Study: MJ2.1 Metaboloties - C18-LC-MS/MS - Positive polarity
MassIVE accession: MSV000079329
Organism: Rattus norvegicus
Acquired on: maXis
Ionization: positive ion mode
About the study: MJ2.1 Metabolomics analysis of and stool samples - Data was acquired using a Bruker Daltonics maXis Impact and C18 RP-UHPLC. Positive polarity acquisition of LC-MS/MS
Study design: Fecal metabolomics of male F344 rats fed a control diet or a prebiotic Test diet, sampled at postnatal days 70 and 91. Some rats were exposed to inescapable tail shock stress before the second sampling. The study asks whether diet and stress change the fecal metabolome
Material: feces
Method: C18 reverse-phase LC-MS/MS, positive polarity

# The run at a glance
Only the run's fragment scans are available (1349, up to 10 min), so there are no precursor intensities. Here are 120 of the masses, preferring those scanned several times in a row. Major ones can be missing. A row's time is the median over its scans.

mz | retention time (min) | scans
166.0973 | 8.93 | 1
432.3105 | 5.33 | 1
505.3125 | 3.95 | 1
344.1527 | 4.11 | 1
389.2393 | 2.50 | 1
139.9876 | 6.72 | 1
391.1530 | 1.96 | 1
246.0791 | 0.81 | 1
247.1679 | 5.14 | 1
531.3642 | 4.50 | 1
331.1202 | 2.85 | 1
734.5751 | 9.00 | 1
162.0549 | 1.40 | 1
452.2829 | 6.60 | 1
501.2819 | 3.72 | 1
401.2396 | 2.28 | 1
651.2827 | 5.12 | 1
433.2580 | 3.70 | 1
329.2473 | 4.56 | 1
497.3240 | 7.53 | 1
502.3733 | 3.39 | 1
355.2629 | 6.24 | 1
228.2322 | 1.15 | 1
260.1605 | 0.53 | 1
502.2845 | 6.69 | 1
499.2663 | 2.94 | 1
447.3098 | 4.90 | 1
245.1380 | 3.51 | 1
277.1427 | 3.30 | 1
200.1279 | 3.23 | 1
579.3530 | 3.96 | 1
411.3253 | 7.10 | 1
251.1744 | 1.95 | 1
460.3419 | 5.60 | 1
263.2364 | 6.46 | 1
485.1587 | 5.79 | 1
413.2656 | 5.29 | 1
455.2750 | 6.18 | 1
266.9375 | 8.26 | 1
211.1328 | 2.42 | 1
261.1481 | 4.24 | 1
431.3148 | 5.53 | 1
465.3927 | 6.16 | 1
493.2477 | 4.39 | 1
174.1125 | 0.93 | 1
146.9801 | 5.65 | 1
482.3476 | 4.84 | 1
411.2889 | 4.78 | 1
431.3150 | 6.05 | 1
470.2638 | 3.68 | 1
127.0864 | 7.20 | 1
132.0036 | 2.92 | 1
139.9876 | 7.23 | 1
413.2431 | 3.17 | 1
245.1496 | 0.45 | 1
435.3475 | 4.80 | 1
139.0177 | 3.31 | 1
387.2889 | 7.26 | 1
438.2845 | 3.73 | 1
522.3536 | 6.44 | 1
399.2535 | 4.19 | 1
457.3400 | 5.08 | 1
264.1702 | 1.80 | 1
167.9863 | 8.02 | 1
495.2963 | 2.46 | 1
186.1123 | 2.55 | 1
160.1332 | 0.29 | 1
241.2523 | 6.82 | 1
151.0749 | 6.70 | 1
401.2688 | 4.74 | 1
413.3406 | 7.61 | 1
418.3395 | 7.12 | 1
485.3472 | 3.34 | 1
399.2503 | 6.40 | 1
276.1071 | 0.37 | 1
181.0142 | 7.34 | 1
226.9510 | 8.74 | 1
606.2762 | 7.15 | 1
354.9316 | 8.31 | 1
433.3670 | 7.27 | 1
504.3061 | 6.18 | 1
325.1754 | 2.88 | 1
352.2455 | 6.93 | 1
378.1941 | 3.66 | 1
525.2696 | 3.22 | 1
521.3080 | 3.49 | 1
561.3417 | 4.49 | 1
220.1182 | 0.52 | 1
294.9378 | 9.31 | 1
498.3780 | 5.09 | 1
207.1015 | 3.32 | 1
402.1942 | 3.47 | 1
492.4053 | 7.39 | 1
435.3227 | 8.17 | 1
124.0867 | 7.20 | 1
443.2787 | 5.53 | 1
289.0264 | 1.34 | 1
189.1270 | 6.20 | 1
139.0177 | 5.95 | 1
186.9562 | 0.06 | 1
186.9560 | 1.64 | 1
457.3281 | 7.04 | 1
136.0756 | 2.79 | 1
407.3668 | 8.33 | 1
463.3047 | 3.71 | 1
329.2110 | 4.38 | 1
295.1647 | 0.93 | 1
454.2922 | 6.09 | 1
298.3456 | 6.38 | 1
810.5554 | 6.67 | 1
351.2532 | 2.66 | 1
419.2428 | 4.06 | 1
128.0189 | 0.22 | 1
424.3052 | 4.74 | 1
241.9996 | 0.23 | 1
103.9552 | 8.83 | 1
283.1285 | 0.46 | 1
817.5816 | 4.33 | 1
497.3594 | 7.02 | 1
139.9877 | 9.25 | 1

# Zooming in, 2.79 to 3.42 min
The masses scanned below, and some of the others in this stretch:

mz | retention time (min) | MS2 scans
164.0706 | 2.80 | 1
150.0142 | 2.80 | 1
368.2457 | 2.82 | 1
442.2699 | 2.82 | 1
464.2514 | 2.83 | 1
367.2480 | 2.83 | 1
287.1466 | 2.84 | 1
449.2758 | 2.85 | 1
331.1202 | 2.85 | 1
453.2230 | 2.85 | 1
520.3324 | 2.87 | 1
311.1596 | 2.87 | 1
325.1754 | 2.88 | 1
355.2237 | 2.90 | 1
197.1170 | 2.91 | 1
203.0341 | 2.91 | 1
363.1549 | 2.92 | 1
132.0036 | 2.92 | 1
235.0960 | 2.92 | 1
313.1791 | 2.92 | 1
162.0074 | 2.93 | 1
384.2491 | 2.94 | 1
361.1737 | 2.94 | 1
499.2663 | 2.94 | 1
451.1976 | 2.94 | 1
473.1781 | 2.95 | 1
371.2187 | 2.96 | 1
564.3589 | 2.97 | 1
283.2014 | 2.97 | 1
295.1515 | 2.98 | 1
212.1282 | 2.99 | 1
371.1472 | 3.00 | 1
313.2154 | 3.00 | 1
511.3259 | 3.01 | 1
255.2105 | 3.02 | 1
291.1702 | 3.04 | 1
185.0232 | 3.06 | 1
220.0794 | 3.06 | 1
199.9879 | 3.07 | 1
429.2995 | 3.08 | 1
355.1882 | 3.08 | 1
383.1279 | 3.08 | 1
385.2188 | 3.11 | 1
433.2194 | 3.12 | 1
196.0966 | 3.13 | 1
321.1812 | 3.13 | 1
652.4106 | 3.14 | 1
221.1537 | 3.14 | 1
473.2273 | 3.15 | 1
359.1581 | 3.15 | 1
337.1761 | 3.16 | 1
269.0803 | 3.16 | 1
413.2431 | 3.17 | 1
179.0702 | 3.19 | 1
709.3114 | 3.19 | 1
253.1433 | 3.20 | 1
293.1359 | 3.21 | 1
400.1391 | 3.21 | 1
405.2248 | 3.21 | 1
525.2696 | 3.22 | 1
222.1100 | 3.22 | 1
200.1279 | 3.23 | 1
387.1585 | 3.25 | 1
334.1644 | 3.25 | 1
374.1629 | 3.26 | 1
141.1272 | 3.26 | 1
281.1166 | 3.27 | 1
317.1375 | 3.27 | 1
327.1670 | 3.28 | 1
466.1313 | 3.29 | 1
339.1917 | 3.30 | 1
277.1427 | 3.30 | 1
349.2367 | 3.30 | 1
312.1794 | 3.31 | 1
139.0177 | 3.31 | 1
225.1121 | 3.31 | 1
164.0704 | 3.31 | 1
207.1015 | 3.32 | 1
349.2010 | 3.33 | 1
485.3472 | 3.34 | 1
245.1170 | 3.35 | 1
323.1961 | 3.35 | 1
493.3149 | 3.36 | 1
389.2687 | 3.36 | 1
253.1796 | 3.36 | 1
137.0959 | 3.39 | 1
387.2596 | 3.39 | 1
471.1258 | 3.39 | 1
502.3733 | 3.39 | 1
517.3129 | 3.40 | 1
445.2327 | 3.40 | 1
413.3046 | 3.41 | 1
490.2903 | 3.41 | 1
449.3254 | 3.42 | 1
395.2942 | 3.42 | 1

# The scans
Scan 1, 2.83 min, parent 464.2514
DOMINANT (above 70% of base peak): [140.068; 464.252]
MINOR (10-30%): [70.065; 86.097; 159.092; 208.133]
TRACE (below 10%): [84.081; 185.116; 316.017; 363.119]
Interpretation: Ion C25H35N3NaO4+, likely [M+Na]+ of C25H35N3O4; structure open. Class: Phenols. This ion alone may not settle the call.
Annotated peaks: 464.252: precursor | 208.133: C12H18NO2+ | 159.092: C10H11N2+ | 140.068: C5H11NNaO2+ | 86.097: C5H12N+ | 84.081: C5H10N+ | 70.065: C4H8N+

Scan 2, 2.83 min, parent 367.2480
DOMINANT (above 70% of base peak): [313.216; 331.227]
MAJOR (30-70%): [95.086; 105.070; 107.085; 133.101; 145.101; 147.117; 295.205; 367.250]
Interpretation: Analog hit: FA 18:2;O3 | [M+H-H2O]+ | delta +56.0262 | +C3H4O. Ion formula C21H35O5+. The scaffold is a hypothesis.
Annotated peaks: 367.250: precursor | 331.227: C21H31O3+ (2 H2O lost) | 313.216: C21H29O2+ (3 H2O lost) | 295.205: C21H27O+ | 147.117: C11H15+ | 145.101: C11H13+ | 133.101: C10H13+ | 107.085: C8H11+ | 105.070: C8H9+ | 95.086: C7H11+

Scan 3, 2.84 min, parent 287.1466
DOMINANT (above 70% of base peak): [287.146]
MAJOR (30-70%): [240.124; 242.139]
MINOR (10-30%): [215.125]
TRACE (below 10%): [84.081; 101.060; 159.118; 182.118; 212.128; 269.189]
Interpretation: Fragments with one fitting formula: 101.060 C5H9O2+, 84.081 C5H10N+. No formula scored well. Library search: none.

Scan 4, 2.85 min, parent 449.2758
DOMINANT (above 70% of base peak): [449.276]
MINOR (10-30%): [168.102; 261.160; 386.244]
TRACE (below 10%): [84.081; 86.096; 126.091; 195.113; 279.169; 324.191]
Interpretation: Tentative composition C23H37N4O5+. This scan alone may not settle the call.
Annotated peaks: 449.276: precursor | 386.244: C22H32N3O3+ (CH5NO2 lost) | 324.191: C16H26N3O4+ | 279.169: C15H23N2O3+ | 261.160: C15H21N2O2+ | 195.113: C10H15N2O2+ | 168.102: C9H14NO2+ | 126.091: C7H12NO+ | 86.096: C5H12N+ | 84.081: C5H10N+

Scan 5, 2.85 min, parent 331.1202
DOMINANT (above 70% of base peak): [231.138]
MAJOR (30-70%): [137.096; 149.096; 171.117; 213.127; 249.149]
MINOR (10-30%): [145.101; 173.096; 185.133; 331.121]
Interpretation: Fragments with one fitting formula: 171.117 C13H15+, 149.096 C10H13O+, 145.101 C11H13+, 137.096 C9H13O+. Formula candidates: C15H23O6S+ 0.16. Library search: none.

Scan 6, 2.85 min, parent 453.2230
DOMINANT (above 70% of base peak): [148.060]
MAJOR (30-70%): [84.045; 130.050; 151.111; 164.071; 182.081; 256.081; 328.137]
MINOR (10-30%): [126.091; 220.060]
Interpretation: Ion C22H33N2O8+, likely [M+H]+ of C22H32N2O8; structure open.
Annotated peaks: 256.081: C11H14NO6+ | 220.060: C11H10NO4+ | 182.081: C9H12NO3+ | 164.071: C9H10NO2+ | 151.111: C10H15O+ | 148.060: C5H10NO4+ | 130.050: C5H8NO3+ | 126.091: C7H12NO+ | 84.045: C4H6NO+

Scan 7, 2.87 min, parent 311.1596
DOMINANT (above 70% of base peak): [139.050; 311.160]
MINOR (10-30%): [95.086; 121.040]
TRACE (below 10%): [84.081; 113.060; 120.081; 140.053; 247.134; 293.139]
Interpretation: Tentative composition C15H23N2O5+. This spectrum alone may not be enough to confirm it.
Annotated peaks: 311.160: precursor | 139.050: C6H7N2O2+ | 121.040: C6H5N2O+ | 95.086: C7H11+

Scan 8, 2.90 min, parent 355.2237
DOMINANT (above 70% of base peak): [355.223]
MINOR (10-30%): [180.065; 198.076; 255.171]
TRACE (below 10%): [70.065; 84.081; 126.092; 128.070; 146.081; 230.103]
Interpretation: Fragments with one fitting formula: 146.081 C6H12NO3+, 126.092 C7H12NO+, 84.081 C5H10N+, 70.065 C4H8N+. Possible markers: 84.081 (lysine or pipecolate immonium), 70.065 (proline immonium). No formula scored well. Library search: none.

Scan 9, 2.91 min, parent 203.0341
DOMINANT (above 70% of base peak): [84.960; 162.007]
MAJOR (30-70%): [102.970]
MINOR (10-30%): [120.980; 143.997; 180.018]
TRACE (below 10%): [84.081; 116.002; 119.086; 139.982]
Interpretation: Probably not a sample metabolite as such: calcium adduct ion, CaC5H11N2O4+.

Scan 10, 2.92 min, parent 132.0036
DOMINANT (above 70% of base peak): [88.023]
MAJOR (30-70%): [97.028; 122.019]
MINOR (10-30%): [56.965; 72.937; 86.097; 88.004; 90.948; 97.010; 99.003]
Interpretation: No formula scored well. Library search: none.

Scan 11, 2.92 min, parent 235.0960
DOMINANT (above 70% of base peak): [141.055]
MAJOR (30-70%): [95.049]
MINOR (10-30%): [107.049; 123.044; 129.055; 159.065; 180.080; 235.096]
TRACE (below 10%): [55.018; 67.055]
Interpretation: Ion C13H15O4+, likely [M+H]+ of C13H14O4; structure open.
Annotated peaks: 235.096: precursor | 159.065: C7H11O4+ (C6H4 lost) | 141.055: C7H9O3+ (C6H6O lost) | 129.055: C6H9O3+ | 123.044: C7H7O2+ | 107.049: C7H7O+ | 95.049: C6H7O+ | 67.055: C5H7+ | 55.018: C3H3O+

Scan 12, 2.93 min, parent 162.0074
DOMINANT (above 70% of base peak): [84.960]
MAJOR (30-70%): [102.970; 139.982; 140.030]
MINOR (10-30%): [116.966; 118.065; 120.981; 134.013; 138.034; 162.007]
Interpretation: Likely inorganic or metal-containing ion.

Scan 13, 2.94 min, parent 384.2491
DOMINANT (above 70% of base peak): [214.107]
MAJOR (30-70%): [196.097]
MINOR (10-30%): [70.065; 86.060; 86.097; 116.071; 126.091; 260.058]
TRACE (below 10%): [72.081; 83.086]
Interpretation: Tentative composition C19H34N3O5+. This ion alone may not settle the call.
Annotated peaks: 214.107: C10H16NO4+ | 196.097: C10H14NO3+ | 126.091: C7H12NO+ | 116.071: C5H10NO2+ | 86.097: C5H12N+ | 86.060: C4H8NO+ | 83.086: C6H11+ | 72.081: C4H10N+ | 70.065: C4H8N+

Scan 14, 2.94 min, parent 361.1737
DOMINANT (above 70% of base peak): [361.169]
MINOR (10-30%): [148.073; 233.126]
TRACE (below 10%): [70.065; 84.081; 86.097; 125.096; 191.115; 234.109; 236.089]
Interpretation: Fragments with one fitting formula: 125.096 C8H13O+, 86.097 C5H12N+, 84.081 C5H10N+, 70.065 C4H8N+. Possible markers: 86.097 (leucine or isoleucine immonium), 84.081 (lysine or pipecolate immonium), 70.065 (proline immonium). No formula scored well. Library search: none.

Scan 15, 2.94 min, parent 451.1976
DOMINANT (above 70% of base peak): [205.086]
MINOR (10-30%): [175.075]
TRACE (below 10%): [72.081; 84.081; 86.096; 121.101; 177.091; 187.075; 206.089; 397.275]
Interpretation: Tentative composition C24H27N4O5+.
Annotated peaks: 205.086: C12H13O3+ | 175.075: C11H11O2+ | 86.096: C5H12N+

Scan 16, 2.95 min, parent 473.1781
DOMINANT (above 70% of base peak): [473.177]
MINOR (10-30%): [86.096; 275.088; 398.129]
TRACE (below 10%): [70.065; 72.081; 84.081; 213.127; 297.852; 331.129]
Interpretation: Fragments with one fitting formula: 86.096 C5H12N+, 84.081 C5H10N+, 72.081 C4H10N+, 70.065 C4H8N+. Possible markers: 86.096 (leucine or isoleucine immonium), 84.081 (lysine or pipecolate immonium), 70.065 (proline immonium). No formula scored well. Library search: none.

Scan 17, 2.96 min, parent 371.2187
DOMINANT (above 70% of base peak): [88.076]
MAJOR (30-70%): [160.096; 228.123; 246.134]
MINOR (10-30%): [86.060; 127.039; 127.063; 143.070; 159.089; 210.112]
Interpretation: Fragments with one fitting formula: 143.070 C7H11O3+, 127.039 C6H7O3+, 88.076 C4H10NO+, 86.060 C4H8NO+. Formula candidates: C18H31N2O6+ 0.09. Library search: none.

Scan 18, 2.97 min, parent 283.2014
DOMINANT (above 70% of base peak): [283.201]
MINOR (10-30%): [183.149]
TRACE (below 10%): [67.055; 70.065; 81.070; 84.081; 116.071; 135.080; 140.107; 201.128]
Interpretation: Ion C15H27N2O3+, likely [M+H]+ of C15H26N2O3; structure open.
Annotated peaks: 283.201: precursor | 201.128: C14H17O+ | 183.149: C10H19N2O+ | 140.107: C8H14NO+ | 135.080: C9H11O+ | 116.071: C5H10NO2+ | 84.081: C5H10N+ | 81.070: C6H9+ | 70.065: C4H8N+ | 67.055: C5H7+

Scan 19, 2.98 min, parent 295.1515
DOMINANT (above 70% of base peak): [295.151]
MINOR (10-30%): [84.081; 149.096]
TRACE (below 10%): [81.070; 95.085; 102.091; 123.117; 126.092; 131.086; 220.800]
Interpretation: Fragments with one fitting formula: 131.086 C10H11+, 126.092 C7H12NO+, 123.117 C9H15+, 102.091 C5H12NO+, 95.085 C7H11+, 84.081 C5H10N+, 81.070 C6H9+. Possible markers: 84.081 (lysine or pipecolate immonium). No formula scored well. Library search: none.

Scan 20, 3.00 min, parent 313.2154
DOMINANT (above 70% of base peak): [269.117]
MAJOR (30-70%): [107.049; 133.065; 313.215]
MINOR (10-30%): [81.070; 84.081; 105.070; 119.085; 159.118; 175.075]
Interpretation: Fragments with one fitting formula: 159.118 C12H15+, 119.085 C9H11+, 107.049 C7H7O+, 105.070 C8H9+, 84.081 C5H10N+, 81.070 C6H9+. Possible markers: 84.081 (lysine or pipecolate immonium). No formula scored well. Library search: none.

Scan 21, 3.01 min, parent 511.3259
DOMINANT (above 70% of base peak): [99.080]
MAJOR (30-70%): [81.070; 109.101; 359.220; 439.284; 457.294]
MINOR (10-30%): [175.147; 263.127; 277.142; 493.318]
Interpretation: Losses from the precursor: 3 H2O to 457.294. Fragments with one fitting formula: 109.101 C8H13+, 99.080 C6H11O+, 81.070 C6H9+. No formula scored well. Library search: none.

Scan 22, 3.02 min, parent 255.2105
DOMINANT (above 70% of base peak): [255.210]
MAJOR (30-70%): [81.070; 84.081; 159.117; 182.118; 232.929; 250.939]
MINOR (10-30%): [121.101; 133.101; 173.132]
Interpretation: Fragments with one fitting formula: 173.132 C13H17+, 159.117 C12H15+, 133.101 C10H13+, 121.101 C9H13+, 81.070 C6H9+. No formula scored well. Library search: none.

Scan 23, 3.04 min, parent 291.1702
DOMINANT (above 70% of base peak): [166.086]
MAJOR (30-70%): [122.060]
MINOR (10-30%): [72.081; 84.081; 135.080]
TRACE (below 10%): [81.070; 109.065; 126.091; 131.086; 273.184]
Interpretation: Ion C16H23N2O3+, likely [M+H]+ of C16H22N2O3; structure open. This scan alone may not settle the call.
Structure candidates for C16H22N2O3 [M+H]+, most likely first: CC1CCN(C(=O)NC(Cc2ccccc2)C(=O)O)CC1 0.11 | something else 0.89
Annotated peaks: 166.086: C9H12NO2+ | 135.080: C9H11O+ | 131.086: C10H11+ | 126.091: C7H12NO+ | 122.060: C7H8NO+ | 109.065: C7H9O+ | 84.081: C5H10N+ | 81.070: C6H9+ | 72.081: C4H10N+

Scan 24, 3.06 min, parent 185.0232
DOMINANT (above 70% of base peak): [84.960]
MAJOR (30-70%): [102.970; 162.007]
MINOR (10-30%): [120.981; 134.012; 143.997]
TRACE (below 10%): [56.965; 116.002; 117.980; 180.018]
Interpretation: Probably not a sample metabolite as such: calcium adduct ion, CaC5H9N2O3+.

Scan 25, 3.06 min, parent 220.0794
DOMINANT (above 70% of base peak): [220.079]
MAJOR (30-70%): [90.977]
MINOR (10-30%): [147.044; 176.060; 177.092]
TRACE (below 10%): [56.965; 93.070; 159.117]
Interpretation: Fragments with one fitting formula: 93.070 C7H9+. No formula scored well. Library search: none.

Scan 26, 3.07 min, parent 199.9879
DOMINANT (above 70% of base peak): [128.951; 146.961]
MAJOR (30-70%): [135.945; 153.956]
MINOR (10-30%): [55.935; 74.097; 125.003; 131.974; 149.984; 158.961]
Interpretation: Likely inorganic or metal-containing ion.

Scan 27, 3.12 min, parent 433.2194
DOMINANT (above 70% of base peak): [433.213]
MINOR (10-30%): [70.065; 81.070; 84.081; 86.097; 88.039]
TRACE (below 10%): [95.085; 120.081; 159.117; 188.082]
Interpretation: Fragments with one fitting formula: 159.117 C12H15+, 120.081 C8H10N+, 95.085 C7H11+, 88.039 C3H6NO2+, 86.097 C5H12N+, 84.081 C5H10N+, 81.070 C6H9+, 70.065 C4H8N+. Possible markers: 120.081 (phenylalanine immonium), 86.097 (leucine or isoleucine immonium), 84.081 (lysine or pipecolate immonium). No formula scored well. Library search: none.

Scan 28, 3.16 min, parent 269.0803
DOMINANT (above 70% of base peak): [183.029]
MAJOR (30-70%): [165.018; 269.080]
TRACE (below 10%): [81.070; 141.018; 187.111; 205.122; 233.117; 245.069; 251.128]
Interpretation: Tentative composition C16H13O4+. Some main peaks are unassigned, so the spectrum may be mixed.

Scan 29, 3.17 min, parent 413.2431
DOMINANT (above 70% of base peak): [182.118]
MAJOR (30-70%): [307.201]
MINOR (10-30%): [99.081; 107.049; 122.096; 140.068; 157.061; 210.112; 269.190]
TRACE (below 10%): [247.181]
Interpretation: Composition C24H33N2O4+; not identified further.
Annotated peaks: 307.201: C17H27N2O3+ | 269.190: C19H25O+ | 247.181: C15H23N2O+ | 210.112: C11H16NO3+ | 182.118: C10H16NO2+ | 157.061: C6H9N2O3+ | 122.096: C8H12N+ | 107.049: C7H7O+ | 99.081: C6H11O+

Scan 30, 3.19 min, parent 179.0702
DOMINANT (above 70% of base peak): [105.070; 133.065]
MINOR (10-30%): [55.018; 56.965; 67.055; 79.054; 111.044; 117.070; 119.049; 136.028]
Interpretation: Composition C10H11O3+; not identified further.
Annotated peaks: 133.065: C9H9O+ (CH2O2 lost) | 119.049: C8H7O+ (C2H4O2 lost) | 117.070: C9H9+ (CH2O3 lost) | 111.044: C6H7O2+ (C4H4O lost) | 105.070: C8H9+ (C2H2O3 lost) | 79.054: C6H7+ | 67.055: C5H7+ | 55.018: C3H3O+

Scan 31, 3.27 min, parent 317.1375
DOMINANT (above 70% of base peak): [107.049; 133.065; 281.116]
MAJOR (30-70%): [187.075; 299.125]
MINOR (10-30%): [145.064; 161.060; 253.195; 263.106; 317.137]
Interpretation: Composition C18H21O5+; not identified further.
Annotated peaks: 317.137: precursor | 281.116: C18H17O3+ (2 H2O lost) | 263.106: C18H15O2+ (3 H2O lost) | 187.075: C12H11O2+ | 161.060: C10H9O2+ | 145.064: C10H9O+ | 133.065: C9H9O+ | 107.049: C7H7O+

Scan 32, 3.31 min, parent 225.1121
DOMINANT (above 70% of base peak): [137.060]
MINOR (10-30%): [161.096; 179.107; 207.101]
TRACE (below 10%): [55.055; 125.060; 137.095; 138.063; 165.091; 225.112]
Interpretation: Ion C12H17O4+, likely [M+H]+ of C12H16O4; structure open.
Annotated peaks: 225.112: precursor | 207.101: C12H15O3+ (H2O lost) | 179.107: C11H15O2+ (CH2O2 lost) | 161.096: C11H13O+ (CH2O2 + H2O lost) | 137.060: C8H9O2+ (C4H8O2 lost)

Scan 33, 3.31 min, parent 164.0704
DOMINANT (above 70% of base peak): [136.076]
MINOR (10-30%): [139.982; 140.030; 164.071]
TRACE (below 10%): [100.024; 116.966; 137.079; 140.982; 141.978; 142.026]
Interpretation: Composition C9H10NO2+; not identified further. This ion alone may not settle the call.
Annotated peaks: 164.071: precursor | 136.076: C8H10NO+ (CO lost)

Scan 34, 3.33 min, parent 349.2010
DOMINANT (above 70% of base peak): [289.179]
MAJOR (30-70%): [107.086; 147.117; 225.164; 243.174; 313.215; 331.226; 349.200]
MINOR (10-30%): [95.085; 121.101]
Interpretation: Composition C20H29O5+; not identified further.
Annotated peaks: 349.200: precursor | 289.179: C18H25O3+ (C2H4O2 lost) | 243.174: C17H23O+ | 225.164: C17H21+ | 147.117: C11H15+ | 121.101: C9H13+ | 107.086: C8H11+ | 95.085: C7H11+

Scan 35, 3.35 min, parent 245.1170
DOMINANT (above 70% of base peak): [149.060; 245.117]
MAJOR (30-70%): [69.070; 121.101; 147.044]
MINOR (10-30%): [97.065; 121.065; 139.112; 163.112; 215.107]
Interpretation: Composition C15H17O3+; not identified further.
Annotated peaks: 245.117: precursor | 215.107: C14H15O2+ (CH2O lost) | 163.112: C11H15O+ (C4H2O2 lost) | 149.060: C9H9O2+ (C6H8O lost) | 147.044: C9H7O2+ (C6H10O lost) | 121.101: C9H13+ | 121.065: C8H9O+ | 97.065: C6H9O+ | 69.070: C5H9+

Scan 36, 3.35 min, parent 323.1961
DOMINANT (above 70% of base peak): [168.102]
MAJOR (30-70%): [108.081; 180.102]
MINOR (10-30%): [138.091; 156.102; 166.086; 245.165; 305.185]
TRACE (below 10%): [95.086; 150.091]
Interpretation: Tentative composition C17H27N2O4+.
Annotated peaks: 305.185: C17H25N2O3+ (H2O lost) | 245.165: C15H21N2O+ (C2H6O3 lost) | 180.102: C10H14NO2+ | 168.102: C9H14NO2+ | 166.086: C9H12NO2+ | 156.102: C8H14NO2+ | 150.091: C9H12NO+ | 138.091: C8H12NO+ | 108.081: C7H10N+ | 95.086: C7H11+

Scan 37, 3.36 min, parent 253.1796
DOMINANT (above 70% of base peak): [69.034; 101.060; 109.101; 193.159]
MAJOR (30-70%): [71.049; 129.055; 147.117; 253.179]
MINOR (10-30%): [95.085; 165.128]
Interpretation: Composition C15H25O3+; not identified further.
Annotated peaks: 253.179: precursor | 193.159: C13H21O+ (C2H4O2 lost) | 165.128: C11H17O+ (C4H8O2 lost) | 147.117: C11H15+ | 129.055: C6H9O3+ | 109.101: C8H13+ | 101.060: C5H9O2+ | 95.085: C7H11+ | 71.049: C4H7O+ | 69.034: C4H5O+

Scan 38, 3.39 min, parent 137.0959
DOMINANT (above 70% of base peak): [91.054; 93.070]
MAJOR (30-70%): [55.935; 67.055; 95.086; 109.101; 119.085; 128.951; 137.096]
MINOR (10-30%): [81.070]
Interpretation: Composition C9H13O+; not identified further.
Annotated peaks: 137.096: precursor | 119.085: C9H11+ (H2O lost) | 109.101: C8H13+ (CO lost) | 95.086: C7H11+ (C2H2O lost) | 93.070: C7H9+ (C2H4O lost) | 91.054: C7H7+ (C2H6O lost) | 81.070: C6H9+ (C3H4O lost) | 67.055: C5H7+ (C4H6O lost)

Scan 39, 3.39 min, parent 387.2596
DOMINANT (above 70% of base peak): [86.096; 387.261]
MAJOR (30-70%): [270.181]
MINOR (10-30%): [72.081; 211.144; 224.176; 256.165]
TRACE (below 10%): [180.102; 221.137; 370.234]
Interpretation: Ion C18H35N4O5+, likely [M+H]+ of C18H34N4O5; structure open.
Annotated peaks: 387.261: precursor | 370.234: C18H32N3O5+ (NH3 lost) | 270.181: C13H24N3O3+ | 256.165: C12H22N3O3+ | 224.176: C12H22N3O+ | 211.144: C11H19N2O2+ | 180.102: C10H14NO2+ | 86.096: C5H12N+ | 72.081: C4H10N+

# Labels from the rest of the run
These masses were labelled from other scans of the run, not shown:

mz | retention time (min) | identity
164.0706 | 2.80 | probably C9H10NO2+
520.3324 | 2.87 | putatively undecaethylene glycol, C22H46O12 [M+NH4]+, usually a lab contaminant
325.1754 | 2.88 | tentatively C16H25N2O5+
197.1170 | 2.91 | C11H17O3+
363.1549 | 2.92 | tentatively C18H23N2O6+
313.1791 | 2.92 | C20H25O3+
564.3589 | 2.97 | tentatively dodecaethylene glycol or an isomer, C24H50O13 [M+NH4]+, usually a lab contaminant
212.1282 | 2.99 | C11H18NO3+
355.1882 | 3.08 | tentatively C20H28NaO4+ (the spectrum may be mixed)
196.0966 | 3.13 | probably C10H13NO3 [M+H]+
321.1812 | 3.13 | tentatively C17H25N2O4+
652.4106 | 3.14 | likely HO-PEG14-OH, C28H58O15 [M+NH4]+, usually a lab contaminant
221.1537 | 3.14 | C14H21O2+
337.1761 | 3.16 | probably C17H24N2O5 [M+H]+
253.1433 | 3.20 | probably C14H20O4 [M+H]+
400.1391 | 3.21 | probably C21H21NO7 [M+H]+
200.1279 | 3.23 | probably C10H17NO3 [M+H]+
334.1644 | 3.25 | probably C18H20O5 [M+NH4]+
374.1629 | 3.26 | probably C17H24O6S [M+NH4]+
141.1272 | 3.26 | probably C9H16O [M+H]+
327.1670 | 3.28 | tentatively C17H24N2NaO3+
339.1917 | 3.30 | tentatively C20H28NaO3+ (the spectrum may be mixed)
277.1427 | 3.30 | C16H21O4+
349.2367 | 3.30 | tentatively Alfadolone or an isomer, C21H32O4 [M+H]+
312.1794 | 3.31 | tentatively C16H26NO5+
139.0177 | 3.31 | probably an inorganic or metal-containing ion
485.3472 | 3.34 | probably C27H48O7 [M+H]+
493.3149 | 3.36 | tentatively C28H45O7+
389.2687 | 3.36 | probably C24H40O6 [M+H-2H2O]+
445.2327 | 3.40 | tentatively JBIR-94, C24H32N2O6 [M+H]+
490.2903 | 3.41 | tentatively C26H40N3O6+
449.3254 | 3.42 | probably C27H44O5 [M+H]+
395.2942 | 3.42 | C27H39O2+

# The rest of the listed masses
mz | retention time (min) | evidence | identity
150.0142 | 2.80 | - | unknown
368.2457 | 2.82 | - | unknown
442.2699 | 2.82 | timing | probably [M+H]+ of the molecule that gives 464.2514 (C25H35N3O4)
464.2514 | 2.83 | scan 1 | probably C25H35N3O4 [M+Na]+
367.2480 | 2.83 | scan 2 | C21H35O5+
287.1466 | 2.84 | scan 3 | unknown
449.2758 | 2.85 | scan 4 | tentatively C23H37N4O5+
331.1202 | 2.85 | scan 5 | unknown
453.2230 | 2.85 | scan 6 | probably C22H32N2O8 [M+H]+
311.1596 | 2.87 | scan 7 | tentatively C15H23N2O5+
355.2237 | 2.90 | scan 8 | unknown
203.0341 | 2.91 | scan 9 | probably a calcium adduct ion
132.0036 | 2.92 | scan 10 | unknown
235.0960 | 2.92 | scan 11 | probably C13H14O4 [M+H]+
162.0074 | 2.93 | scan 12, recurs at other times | probably an inorganic or metal-containing ion (perhaps background, or a peak's tail)
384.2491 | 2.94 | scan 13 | tentatively C19H34N3O5+
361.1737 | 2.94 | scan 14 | unknown
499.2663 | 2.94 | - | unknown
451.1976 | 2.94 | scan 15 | tentatively C24H27N4O5+
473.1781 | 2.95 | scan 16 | unknown
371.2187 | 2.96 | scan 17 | unknown
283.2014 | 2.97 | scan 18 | probably C15H26N2O3 [M+H]+
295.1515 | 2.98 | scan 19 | unknown
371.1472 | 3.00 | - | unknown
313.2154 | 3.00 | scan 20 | unknown
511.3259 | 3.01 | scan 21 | unknown
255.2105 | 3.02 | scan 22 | unknown
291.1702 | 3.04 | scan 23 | probably C16H22N2O3 [M+H]+
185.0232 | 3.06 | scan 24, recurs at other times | probably a calcium adduct ion (perhaps background, or a peak's tail)
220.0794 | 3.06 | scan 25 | unknown
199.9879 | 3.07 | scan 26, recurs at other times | probably an inorganic or metal-containing ion (perhaps background, or a peak's tail)
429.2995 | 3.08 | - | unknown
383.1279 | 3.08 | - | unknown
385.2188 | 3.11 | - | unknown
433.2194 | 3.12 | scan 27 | unknown
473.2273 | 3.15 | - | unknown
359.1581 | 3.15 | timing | probably [M+Na]+ of the molecule that gives 337.1761 (C17H24N2O5)
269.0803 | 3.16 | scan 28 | tentatively C16H13O4+ (the spectrum may be mixed)
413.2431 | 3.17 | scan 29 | C24H33N2O4+
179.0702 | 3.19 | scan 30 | C10H11O3+
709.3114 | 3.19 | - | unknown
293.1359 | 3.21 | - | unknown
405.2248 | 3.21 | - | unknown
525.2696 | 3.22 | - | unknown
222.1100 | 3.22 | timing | probably [M+Na]+ of the molecule that gives 200.1279 (C10H17NO3)
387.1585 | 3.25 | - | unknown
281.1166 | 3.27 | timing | probably [M+H-2H2O]+ of the molecule that gives 334.1644 (C18H20O5)
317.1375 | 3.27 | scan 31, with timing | probably [M+H]+ of the molecule that gives 334.1644 (C18H20O5)
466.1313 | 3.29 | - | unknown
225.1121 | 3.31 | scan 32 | probably C12H16O4 [M+H]+
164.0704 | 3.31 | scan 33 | probably C9H10NO2+
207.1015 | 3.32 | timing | probably [M+H-H2O]+ of the molecule that gives 225.1121 (C12H16O4)
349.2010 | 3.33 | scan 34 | C20H29O5+
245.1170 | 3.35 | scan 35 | C15H17O3+
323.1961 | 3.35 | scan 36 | tentatively C17H27N2O4+
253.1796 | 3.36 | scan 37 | C15H25O3+
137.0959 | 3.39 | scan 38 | C9H13O+
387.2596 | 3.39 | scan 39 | probably C18H34N4O5 [M+H]+
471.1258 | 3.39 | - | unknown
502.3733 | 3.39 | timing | probably [M+NH4]+ of the molecule that gives 485.3472 (C27H48O7)
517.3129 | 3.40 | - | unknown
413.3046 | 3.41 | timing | probably [M+H-2H2O]+ of the molecule that gives 449.3254 (C27H44O5)

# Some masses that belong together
- At 2.83 min, 2 masses probably come from one molecule, C25H35N3O4: 464.2514 [M+Na]+ and 442.2699 [M+H]+.
- At 3.16 min, 2 masses probably come from one molecule, C17H24N2O5: 337.1761 [M+H]+ and 359.1581 [M+Na]+.
- At 3.23 min, 2 masses probably come from one molecule, C10H17NO3: 200.1279 [M+H]+ and 222.1100 [M+Na]+.
- At 3.25 min, 3 masses probably come from one molecule, C18H20O5: 334.1644 [M+NH4]+, 317.1375 [M+H]+ and 281.1166 [M+H-2H2O]+.
- At 3.31 min, 2 masses probably come from one molecule, C12H16O4: 225.1121 [M+H]+ and 207.1015 [M+H-H2O]+.
- At 3.34 min, 2 masses probably come from one molecule, C27H48O7: 485.3472 [M+H]+ and 502.3733 [M+NH4]+.
- At 3.42 min, 2 masses probably come from one molecule, C27H44O5: 449.3254 [M+H]+ and 413.3046 [M+H-2H2O]+.